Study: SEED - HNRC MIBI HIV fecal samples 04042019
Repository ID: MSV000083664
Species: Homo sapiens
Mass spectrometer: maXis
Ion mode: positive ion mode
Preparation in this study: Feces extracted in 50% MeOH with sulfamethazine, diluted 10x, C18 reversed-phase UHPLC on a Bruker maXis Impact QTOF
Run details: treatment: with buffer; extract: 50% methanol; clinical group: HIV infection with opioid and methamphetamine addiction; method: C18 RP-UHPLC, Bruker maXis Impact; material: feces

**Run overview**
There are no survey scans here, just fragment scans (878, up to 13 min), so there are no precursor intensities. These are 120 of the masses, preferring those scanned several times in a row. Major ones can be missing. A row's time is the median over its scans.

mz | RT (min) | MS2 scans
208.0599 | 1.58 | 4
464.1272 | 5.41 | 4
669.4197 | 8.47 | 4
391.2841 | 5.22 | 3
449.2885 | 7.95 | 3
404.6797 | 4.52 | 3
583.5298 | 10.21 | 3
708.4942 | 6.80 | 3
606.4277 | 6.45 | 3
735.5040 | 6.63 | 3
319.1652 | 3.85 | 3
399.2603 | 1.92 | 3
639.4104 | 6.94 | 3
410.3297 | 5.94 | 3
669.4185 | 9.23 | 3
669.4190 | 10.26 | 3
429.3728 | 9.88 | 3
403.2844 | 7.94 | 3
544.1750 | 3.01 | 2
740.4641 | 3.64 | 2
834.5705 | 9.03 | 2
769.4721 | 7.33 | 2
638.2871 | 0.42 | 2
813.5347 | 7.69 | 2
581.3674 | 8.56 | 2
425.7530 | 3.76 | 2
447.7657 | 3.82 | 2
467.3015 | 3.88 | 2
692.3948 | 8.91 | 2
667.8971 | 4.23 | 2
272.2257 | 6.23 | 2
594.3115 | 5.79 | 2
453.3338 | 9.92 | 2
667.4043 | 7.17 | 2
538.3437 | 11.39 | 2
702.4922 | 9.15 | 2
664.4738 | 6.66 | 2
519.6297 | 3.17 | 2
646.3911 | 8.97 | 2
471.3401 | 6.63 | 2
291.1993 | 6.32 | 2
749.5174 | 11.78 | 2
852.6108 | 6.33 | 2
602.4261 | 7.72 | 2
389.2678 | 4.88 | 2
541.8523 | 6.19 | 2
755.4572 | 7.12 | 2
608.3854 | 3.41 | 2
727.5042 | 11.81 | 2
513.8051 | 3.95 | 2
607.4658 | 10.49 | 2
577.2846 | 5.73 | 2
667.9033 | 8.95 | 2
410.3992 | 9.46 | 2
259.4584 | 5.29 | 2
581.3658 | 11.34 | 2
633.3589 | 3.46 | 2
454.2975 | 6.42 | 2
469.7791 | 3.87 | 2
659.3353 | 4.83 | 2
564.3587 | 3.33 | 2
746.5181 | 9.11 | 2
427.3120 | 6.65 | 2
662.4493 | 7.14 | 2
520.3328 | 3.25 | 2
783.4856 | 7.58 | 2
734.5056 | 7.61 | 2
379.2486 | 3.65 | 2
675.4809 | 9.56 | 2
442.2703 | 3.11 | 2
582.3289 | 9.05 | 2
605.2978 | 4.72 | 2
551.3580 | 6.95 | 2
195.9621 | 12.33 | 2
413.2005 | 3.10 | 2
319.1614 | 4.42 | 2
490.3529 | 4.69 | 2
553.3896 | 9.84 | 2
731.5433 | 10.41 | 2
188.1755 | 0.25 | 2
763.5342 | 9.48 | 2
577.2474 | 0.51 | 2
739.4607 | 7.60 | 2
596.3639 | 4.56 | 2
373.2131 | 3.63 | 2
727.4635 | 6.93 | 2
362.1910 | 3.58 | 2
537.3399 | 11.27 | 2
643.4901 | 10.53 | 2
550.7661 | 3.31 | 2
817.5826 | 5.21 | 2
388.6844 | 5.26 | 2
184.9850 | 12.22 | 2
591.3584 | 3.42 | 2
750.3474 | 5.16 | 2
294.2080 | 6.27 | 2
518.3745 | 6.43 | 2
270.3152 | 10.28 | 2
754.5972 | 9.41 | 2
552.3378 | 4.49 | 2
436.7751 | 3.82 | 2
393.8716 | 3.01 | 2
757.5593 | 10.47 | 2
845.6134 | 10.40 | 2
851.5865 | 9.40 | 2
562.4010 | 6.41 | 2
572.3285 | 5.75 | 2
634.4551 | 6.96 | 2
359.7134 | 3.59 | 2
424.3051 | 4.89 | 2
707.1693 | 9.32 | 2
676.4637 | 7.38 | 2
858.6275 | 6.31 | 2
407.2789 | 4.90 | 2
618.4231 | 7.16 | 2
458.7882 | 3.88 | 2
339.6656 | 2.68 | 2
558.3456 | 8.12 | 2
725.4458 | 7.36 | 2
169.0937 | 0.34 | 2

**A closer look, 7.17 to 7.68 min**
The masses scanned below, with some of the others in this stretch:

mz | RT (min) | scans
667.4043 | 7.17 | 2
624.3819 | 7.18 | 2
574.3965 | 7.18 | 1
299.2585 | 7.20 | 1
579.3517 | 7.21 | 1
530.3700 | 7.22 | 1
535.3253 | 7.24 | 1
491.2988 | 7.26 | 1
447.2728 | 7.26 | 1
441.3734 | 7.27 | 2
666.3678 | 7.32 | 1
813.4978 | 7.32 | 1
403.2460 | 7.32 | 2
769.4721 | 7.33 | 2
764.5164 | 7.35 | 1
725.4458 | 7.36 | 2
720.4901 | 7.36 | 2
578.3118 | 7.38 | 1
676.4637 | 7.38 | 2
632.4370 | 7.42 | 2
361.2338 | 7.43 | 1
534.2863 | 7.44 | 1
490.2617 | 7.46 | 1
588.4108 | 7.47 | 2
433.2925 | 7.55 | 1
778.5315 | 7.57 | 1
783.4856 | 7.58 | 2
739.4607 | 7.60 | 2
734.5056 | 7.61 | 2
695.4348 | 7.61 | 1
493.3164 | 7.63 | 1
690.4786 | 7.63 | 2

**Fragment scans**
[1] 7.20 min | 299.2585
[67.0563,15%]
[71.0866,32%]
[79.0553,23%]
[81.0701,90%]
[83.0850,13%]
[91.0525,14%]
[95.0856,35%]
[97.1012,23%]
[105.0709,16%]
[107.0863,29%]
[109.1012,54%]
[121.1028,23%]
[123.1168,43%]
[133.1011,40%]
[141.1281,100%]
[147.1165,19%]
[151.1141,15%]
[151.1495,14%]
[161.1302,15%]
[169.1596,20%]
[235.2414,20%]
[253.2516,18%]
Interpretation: Assigned product ions: 141.1281 C9H17O+, 109.1012 C8H13+, 81.0701 C6H9+. Tentatively 10-Oxooctadecanoic acid, CCCCCCCCC(=O)CCCCCCCCC(=O)O (C18H34O3, [M+H]+).
Candidates for C18H34O3 [M+H]+, with the chance of each:
- 0.65 10-Oxooctadecanoic acid, CCCCCCCCC(=O)CCCCCCCCC(=O)O
- 0.35 other

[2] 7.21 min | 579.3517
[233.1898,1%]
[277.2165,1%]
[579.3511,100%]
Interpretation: C30H52NaO9+; most likely C30H52O9 as [M+Na]+. No structure assigned. Another ion of the same compound would help confirm this.

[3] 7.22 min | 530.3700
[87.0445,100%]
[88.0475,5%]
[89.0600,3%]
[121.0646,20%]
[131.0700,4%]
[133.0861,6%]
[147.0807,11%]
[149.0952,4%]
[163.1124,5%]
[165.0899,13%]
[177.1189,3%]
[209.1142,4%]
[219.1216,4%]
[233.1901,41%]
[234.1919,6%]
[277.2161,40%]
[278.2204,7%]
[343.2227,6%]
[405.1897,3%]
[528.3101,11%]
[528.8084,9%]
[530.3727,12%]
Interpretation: Fragments: 277.2161 C18H29O2+, 233.1901 C16H25O+, 165.0899 C10H13O2+, 147.0807 C10H11O+, 121.0646 C8H9O+, 87.0445 C4H7O2+. C28H52NO8+; most likely C28H48O8 as [M+NH4]+. No structure assigned.
Candidates for C28H48O8 [M+NH4]+, with the chance of each:
- 0.27 CCCCCCCCc1ccc(OCCOCCOCCOCCOCCOCCOC(C)=O)cc1
- 0.73 other

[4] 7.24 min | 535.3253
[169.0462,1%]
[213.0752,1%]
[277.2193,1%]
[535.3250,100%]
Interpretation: Elutes with scan 3, and the two masses fit one molecule, C28H48O8, as [M+NH4]+ there and [M+Na]+ here. That would make the ion C28H48NaO8+.

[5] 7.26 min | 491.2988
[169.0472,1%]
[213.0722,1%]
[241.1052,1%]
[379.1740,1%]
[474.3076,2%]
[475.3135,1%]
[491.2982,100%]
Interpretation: C26H44NaO7+; most likely C26H44O7 as [M+Na]+. No structure assigned. A better scan would help confirm this.

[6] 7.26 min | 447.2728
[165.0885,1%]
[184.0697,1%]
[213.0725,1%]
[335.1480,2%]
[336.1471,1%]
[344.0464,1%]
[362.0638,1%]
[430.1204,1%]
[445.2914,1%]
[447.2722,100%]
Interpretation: C24H40NaO6+; most likely C24H40O6 as [M+Na]+. No structure assigned. A better scan would help confirm this.

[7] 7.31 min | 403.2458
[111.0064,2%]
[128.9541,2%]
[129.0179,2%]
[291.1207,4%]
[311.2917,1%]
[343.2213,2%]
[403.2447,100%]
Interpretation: Peaks explained: 343.2213 C20H32NaO3+, 291.1207 C14H20NaO5+. Tentative composition C22H36NaO5+.
Candidates for C22H36O5 [M+Na]+, with the chance of each:
- 0.11 C=C1CCC(C(C)C)C2C1C1CC(C)(O)C(OC(C)=O)CCC(C)(O)C2O1
- 0.05 simplexin S, C=C1CC2OC(C3C(C(C)C)CCC(C)(OC(C)=O)C23)C(C)(O)CCC1O
- 0.04 CC(=O)OC1(C)CCC(C(C)C)C2C3OC(CC(C)C4(O)CCC3(C)O4)C21 (in silico)
- 0.03 CC(=O)OC1(C)CC(O)C(C(C)C)C2C3OC(CC(C)C4CCC3(C)O4)C21 (in silico)
- 0.77 other

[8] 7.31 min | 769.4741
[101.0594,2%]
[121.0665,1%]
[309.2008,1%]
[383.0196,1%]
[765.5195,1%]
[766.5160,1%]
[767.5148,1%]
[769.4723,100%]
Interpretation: Composition C39H70NaO13+; not identified further. Another ion of the same compound would help confirm this.

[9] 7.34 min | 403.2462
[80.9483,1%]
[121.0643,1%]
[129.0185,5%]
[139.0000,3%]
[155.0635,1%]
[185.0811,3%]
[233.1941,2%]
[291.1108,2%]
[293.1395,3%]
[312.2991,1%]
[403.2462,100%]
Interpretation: Tentative composition C22H36NaO5+. A better scan would help confirm this.
Candidates for C22H36O5 [M+Na]+, with the chance of each:
- 0.08 C=C1CCC(C(C)C)C2C1C1CC(C)(O)C(OC(C)=O)CCC(C)(O)C2O1
- 0.03 simplexin S, C=C1CC2OC(C3C(C(C)C)CCC(C)(OC(C)=O)C23)C(C)(O)CCC1O
- 0.03 CC(=O)OC1(C)CCC(C(C)C)C2C3OC(CC(C)C4(O)CCC3(C)O4)C21 (in silico)
- 0.86 other

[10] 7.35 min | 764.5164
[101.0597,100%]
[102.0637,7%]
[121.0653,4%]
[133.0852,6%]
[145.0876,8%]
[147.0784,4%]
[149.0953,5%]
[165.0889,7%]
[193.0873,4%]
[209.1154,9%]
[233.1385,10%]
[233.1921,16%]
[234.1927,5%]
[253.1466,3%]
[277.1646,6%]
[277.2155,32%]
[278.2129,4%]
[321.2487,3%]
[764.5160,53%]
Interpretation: Fragment formulas: 277.2155 C18H29O2+, 233.1385 C11H21O5+, 101.0597 C5H9O2+. C39H74NO13+; most likely C39H70O13 as [M+NH4]+. No structure assigned.
Candidates for C39H70O13 [M+NH4]+, with the chance of each:
- 0.08 CCCCCCCCc1ccc(OCCOCCOCCOCCOCCOCCOCCOCCOCCOCCOCCOC(=O)CC)cc1 (in silico)
- 0.08 CCCCCCCCc1ccc(OCCOCCOCCOCCOCCOCCOCCOCCOCCOCCOCCC(=O)OCC)cc1
- 0.05 CCC(=O)OCCOCCOCCOCCOCCOCCOCCOCCOCCOCCOCCOc1ccc(C(C)(C)CC(C)(C)C)cc1 (in silico)
- 0.79 other

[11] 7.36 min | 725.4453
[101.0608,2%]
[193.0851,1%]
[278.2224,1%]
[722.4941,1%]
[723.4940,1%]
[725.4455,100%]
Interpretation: C37H66NaO12+; most likely C37H66O12 as [M+Na]+. No structure assigned. Another ion of the same compound would help confirm this.

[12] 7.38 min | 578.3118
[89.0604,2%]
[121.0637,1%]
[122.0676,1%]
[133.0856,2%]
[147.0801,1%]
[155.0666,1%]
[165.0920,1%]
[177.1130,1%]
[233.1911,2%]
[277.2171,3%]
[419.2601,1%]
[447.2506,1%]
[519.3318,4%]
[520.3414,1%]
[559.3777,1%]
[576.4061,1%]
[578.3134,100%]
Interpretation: Tentative composition C29H49NNaO7S+. Another ion of the same compound would help confirm this.

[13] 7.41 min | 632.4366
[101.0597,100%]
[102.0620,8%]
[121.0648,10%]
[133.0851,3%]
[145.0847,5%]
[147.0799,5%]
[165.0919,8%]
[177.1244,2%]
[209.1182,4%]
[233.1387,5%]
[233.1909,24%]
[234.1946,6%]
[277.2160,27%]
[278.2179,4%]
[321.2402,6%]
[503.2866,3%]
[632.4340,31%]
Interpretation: Peaks explained: 277.2160 C18H29O2+, 233.1909 C16H25O+, 121.0648 C8H9O+, 101.0597 C5H9O2+. C33H62NO10+; most likely C33H58O10 as [M+NH4]+. No structure assigned.
Candidates for C33H58O10 [M+NH4]+, with the chance of each:
- 0.08 CCC(=O)OCCOCCOCCOCCOCCOCCOCCOCCOc1ccc(C(C)(C)CC(C)(C)C)cc1 (in silico)
- 0.03 CCCCCCCCc1ccc(OCCOCCOCCOCCOCCOCCOCCOCCC(=O)OCC)cc1
- 0.89 other

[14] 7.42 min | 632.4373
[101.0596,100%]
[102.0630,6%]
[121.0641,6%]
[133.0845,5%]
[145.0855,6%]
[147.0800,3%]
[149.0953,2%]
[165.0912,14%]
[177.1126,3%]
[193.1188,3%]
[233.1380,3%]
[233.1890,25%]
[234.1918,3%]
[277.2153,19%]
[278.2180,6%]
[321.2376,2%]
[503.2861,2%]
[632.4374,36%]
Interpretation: Fragments: 233.1890 C16H25O+, 101.0596 C5H9O2+. C33H62NO10+; most likely C33H58O10 as [M+NH4]+. No structure assigned.
Candidates for C33H58O10 [M+NH4]+, with the chance of each:
- 0.08 CCC(=O)OCCOCCOCCOCCOCCOCCOCCOCCOc1ccc(C(C)(C)CC(C)(C)C)cc1 (in silico)
- 0.03 CCCCCCCCc1ccc(OCCOCCOCCOCCOCCOCCOCCOCCC(=O)OCC)cc1
- 0.89 other

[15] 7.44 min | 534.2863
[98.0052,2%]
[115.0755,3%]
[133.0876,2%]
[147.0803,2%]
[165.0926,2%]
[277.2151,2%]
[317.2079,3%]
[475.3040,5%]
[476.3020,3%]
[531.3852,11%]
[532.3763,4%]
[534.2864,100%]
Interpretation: Tentative composition C27H45NNaO6S+. A better scan would help confirm this.

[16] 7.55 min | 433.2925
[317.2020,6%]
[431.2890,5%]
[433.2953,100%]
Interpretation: Tentative composition C24H42NaO5+. Another ion of the same compound would help confirm this.

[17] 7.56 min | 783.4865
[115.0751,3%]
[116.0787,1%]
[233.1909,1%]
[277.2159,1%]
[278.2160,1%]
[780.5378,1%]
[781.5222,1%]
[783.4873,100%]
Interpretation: C40H72NaO13+; most likely C40H72O13 as [M+Na]+. No structure assigned. Another ion of the same compound would help confirm this.

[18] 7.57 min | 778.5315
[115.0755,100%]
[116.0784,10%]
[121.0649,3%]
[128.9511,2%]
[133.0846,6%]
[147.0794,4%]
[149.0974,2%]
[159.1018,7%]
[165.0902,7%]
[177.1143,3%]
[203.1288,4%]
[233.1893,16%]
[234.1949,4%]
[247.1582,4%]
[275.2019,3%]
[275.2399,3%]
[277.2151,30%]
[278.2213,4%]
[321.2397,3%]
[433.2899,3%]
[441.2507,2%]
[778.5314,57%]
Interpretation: Elutes with scan 17, and together they fit one molecule, C40H72O13, as [M+Na]+ there and [M+NH4]+ here. That would make the ion C40H76NO13+.
Candidates for C40H72O13 [M+NH4]+, with the chance of each:
- 0.48 CCCCCCCCc1ccc(OCCOCCOCCOCCOCCOCCOCCOCCOCCOCCOCCOC(=O)CCC)cc1
- 0.05 CCCC(=O)OCCOCCOCCOCCOCCOCCOCCOCCOCCOCCOCCOc1ccc(C(C)(C)CC(C)(C)C)cc1 (in silico)
- 0.47 other

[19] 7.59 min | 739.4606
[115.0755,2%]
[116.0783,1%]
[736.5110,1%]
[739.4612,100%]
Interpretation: Tentatively CCCCCCCCc1ccc(OCCOCCOCCOCCOCCOCCOCCOCCOCCOCCOC(=O)CCC)cc1 (C38H68O12, [M+Na]+). Another ion of the same compound would help confirm this.

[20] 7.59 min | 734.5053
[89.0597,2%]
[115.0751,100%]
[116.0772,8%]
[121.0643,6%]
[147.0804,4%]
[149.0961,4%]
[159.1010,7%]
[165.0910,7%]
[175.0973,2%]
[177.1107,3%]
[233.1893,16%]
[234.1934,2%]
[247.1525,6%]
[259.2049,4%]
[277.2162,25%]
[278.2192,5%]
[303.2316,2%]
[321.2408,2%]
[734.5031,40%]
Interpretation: Elutes with scan 19, and together they fit one molecule, C38H68O12, as [M+Na]+ there and [M+NH4]+ here. Assigned ions: 277.2162 C18H29O2+, 115.0751 C6H11O2+. Tentatively CCCCCCCCc1ccc(OCCOCCOCCOCCOCCOCCOCCOCCOCCOCCOC(=O)CCC)cc1 (C38H68O12, [M+NH4]+). Likely class: Phenol ethers.
Candidates, with the chance of each:
- 0.60 CCCCCCCCc1ccc(OCCOCCOCCOCCOCCOCCOCCOCCOCCOCCOC(=O)CCC)cc1 as [M+NH4]+
- 0.05 C=COCCOCCOCCOCCOCCOCCOCCOCCOCCOCCOCCOc1ccc(CCCCCCCC)cc1 as [M+NH4]+
- 0.04 CCCCCCCCc1ccc(OCCOCCOCCOCCOCCOCCOCCOCCOCCOCCOCCOCCN)cc1 as [M+H]+
- 0.03 CCCC(=O)OCCOCCOCCOCCOCCOCCOCCOCCOCCOCCOc1ccc(C(C)(C)CC(C)(C)C)cc1 as [M+NH4]+ (in silico)
- 0.28 other

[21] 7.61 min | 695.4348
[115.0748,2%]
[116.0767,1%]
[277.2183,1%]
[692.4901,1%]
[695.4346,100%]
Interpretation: Composition C36H64NaO11+; not identified further. Another ion of the same compound would help confirm this.

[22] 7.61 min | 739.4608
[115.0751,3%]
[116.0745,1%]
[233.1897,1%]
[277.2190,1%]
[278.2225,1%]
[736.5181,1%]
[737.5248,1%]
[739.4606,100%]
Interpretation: Tentatively CCCCCCCCc1ccc(OCCOCCOCCOCCOCCOCCOCCOCCOCCOCCOC(=O)CCC)cc1 (C38H68O12, [M+Na]+). Another ion of the same compound would help confirm this.

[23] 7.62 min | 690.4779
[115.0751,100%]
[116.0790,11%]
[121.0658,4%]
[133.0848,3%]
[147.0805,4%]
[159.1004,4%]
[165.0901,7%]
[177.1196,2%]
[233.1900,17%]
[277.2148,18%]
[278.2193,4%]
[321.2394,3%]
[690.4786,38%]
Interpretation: Peaks explained: 277.2148 C18H29O2+, 115.0751 C6H11O2+. Tentatively CCCCCCCCc1ccc(OCCOCCOCCOCCOCCOCCOCCOCCOCCOC(=O)CCC)cc1 (C36H64O11, [M+NH4]+).
Candidates, with the chance of each:
- 0.62 CCCCCCCCc1ccc(OCCOCCOCCOCCOCCOCCOCCOCCOCCOC(=O)CCC)cc1 as [M+NH4]+
- 0.06 C=COCCOCCOCCOCCOCCOCCOCCOCCOCCOCCOc1ccc(CCCCCCCC)cc1 as [M+NH4]+
- 0.05 CCCCCCCCc1ccc(OCCOCCOCCOCCOCCOCCOCCOCCOCCOCCOCCN)cc1 as [M+H]+
- 0.27 other

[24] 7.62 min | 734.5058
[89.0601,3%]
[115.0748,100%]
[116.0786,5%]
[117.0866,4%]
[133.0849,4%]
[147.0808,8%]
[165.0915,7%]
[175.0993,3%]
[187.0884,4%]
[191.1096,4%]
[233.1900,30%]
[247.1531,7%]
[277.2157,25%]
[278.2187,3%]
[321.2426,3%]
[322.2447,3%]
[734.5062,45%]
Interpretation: Elutes with scan 19, and the two masses fit one molecule, C38H68O12, as [M+Na]+ there and [M+NH4]+ here. Tentatively CCCCCCCCc1ccc(OCCOCCOCCOCCOCCOCCOCCOCCOCCOCCOC(=O)CCC)cc1 (C38H68O12, [M+NH4]+).
Candidates, with the chance of each:
- 0.60 CCCCCCCCc1ccc(OCCOCCOCCOCCOCCOCCOCCOCCOCCOCCOC(=O)CCC)cc1 as [M+NH4]+
- 0.05 C=COCCOCCOCCOCCOCCOCCOCCOCCOCCOCCOCCOc1ccc(CCCCCCCC)cc1 as [M+NH4]+
- 0.04 CCCCCCCCc1ccc(OCCOCCOCCOCCOCCOCCOCCOCCOCCOCCOCCOCCN)cc1 as [M+H]+
- 0.03 CCCC(=O)OCCOCCOCCOCCOCCOCCOCCOCCOCCOCCOc1ccc(C(C)(C)CC(C)(C)C)cc1 as [M+NH4]+ (in silico)
- 0.28 other

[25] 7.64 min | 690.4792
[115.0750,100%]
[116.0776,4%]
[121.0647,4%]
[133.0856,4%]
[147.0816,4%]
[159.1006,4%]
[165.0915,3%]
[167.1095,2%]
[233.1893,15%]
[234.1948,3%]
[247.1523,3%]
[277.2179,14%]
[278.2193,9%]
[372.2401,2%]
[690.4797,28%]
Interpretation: Tentatively CCCCCCCCc1ccc(OCCOCCOCCOCCOCCOCCOCCOCCOCCOC(=O)CCC)cc1 (C36H64O11, [M+NH4]+). A better scan would help confirm this.
Candidates, with the chance of each:
- 0.56 CCCCCCCCc1ccc(OCCOCCOCCOCCOCCOCCOCCOCCOCCOC(=O)CCC)cc1 as [M+NH4]+
- 0.06 C=COCCOCCOCCOCCOCCOCCOCCOCCOCCOCCOc1ccc(CCCCCCCC)cc1 as [M+NH4]+
- 0.04 CCCCCCCCc1ccc(OCCOCCOCCOCCOCCOCCOCCOCCOCCOCCOCCN)cc1 as [M+H]+
- 0.34 other

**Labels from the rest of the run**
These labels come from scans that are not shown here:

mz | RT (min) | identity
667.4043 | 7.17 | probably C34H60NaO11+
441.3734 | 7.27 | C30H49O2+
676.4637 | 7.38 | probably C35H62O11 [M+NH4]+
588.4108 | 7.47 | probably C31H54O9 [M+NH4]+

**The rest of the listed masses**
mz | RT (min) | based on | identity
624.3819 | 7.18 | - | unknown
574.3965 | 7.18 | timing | probably [M+NH4]+ of the molecule that gives 579.3517 (C30H52O9), in a PEG-type series, so probably a contaminant
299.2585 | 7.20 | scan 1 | tentatively 10-Oxooctadecanoic acid, C18H34O3 [M+H]+
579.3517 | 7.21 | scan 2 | probably C30H52O9 [M+Na]+, in a PEG-type series, so probably a contaminant
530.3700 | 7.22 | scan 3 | probably C28H48O8 [M+NH4]+, in a PEG-type series, so probably a contaminant
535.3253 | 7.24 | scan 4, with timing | probably [M+Na]+ of the molecule that gives 530.3700 (C28H48O8), in a PEG-type series, so probably a contaminant
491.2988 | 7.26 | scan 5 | probably C26H44O7 [M+Na]+, in a PEG-type series, so probably a contaminant
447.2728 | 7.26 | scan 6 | probably C24H40O6 [M+Na]+, in a PEG-type series, so probably a contaminant
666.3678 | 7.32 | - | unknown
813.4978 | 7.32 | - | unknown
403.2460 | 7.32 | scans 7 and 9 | tentatively C22H36NaO5+, in a PEG-type series, so probably a contaminant
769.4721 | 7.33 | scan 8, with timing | probably [M+Na]+ of the molecule that gives 764.5164 (C39H70O13)
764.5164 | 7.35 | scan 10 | probably C39H70O13 [M+NH4]+
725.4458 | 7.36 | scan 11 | probably C37H66O12 [M+Na]+
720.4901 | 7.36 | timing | probably [M+NH4]+ of the molecule that gives 725.4458 (C37H66O12)
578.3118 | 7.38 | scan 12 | tentatively C29H49NNaO7S+
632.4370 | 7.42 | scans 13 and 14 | probably C33H58O10 [M+NH4]+
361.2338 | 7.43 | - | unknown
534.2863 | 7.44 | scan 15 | tentatively C27H45NNaO6S+
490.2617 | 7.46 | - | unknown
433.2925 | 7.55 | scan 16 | tentatively C24H42NaO5+
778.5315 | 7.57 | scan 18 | probably C40H72O13 [M+NH4]+
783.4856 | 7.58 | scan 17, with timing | probably [M+Na]+ of the molecule that gives 778.5315 (C40H72O13)
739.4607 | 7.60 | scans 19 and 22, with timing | probably [M+Na]+ of the molecule that gives 734.5056 (C38H68O12), usually a lab contaminant
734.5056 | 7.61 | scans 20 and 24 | tentatively CCCCCCCCc1ccc(OCCOCCOCCOCCOCCOCCOCCOCCOCCOCCOC(=O)CCC)cc1, C38H68O12 [M+NH4]+, usually a lab contaminant
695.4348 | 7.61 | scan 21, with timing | probably [M+Na]+ of the molecule that gives 690.4786 (C36H64O11), usually a lab contaminant
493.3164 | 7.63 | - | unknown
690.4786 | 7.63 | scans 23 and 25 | tentatively CCCCCCCCc1ccc(OCCOCCOCCOCCOCCOCCOCCOCCOCCOC(=O)CCC)cc1, C36H64O11 [M+NH4]+, usually a lab contaminant

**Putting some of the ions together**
- At 7.21 min, 2 masses probably come from one molecule, C30H52O9, in a PEG-type series, so probably a contaminant: 579.3517 [M+Na]+ and 574.3965 [M+NH4]+.
- At 7.22 min, 2 masses probably come from one molecule, C28H48O8, in a PEG-type series, so probably a contaminant: 530.3700 [M+NH4]+ and 535.3253 [M+Na]+.
- At 7.35 min, 2 masses probably come from one molecule, C39H70O13: 764.5164 [M+NH4]+ and 769.4721 [M+Na]+.
- At 7.36 min, 2 masses probably come from one molecule, C37H66O12: 725.4458 [M+Na]+ and 720.4901 [M+NH4]+.
- At 7.57 min, 2 masses probably come from one molecule, C40H72O13: 778.5315 [M+NH4]+ and 783.4856 [M+Na]+.
- At 7.61 min, 2 masses probably come from one molecule, tentatively CCCCCCCCc1ccc(OCCOCCOCCOCCOCCOCCOCCOCCOCCOCCOC(=O)CCC)cc1 (C38H68O12), usually a lab contaminant: 734.5056 [M+NH4]+ and 739.4607 [M+Na]+.
- At 7.63 min, 2 masses probably come from one molecule, tentatively CCCCCCCCc1ccc(OCCOCCOCCOCCOCCOCCOCCOCCOCCOC(=O)CCC)cc1 (C36H64O11), usually a lab contaminant: 690.4786 [M+NH4]+ and 695.4348 [M+Na]+.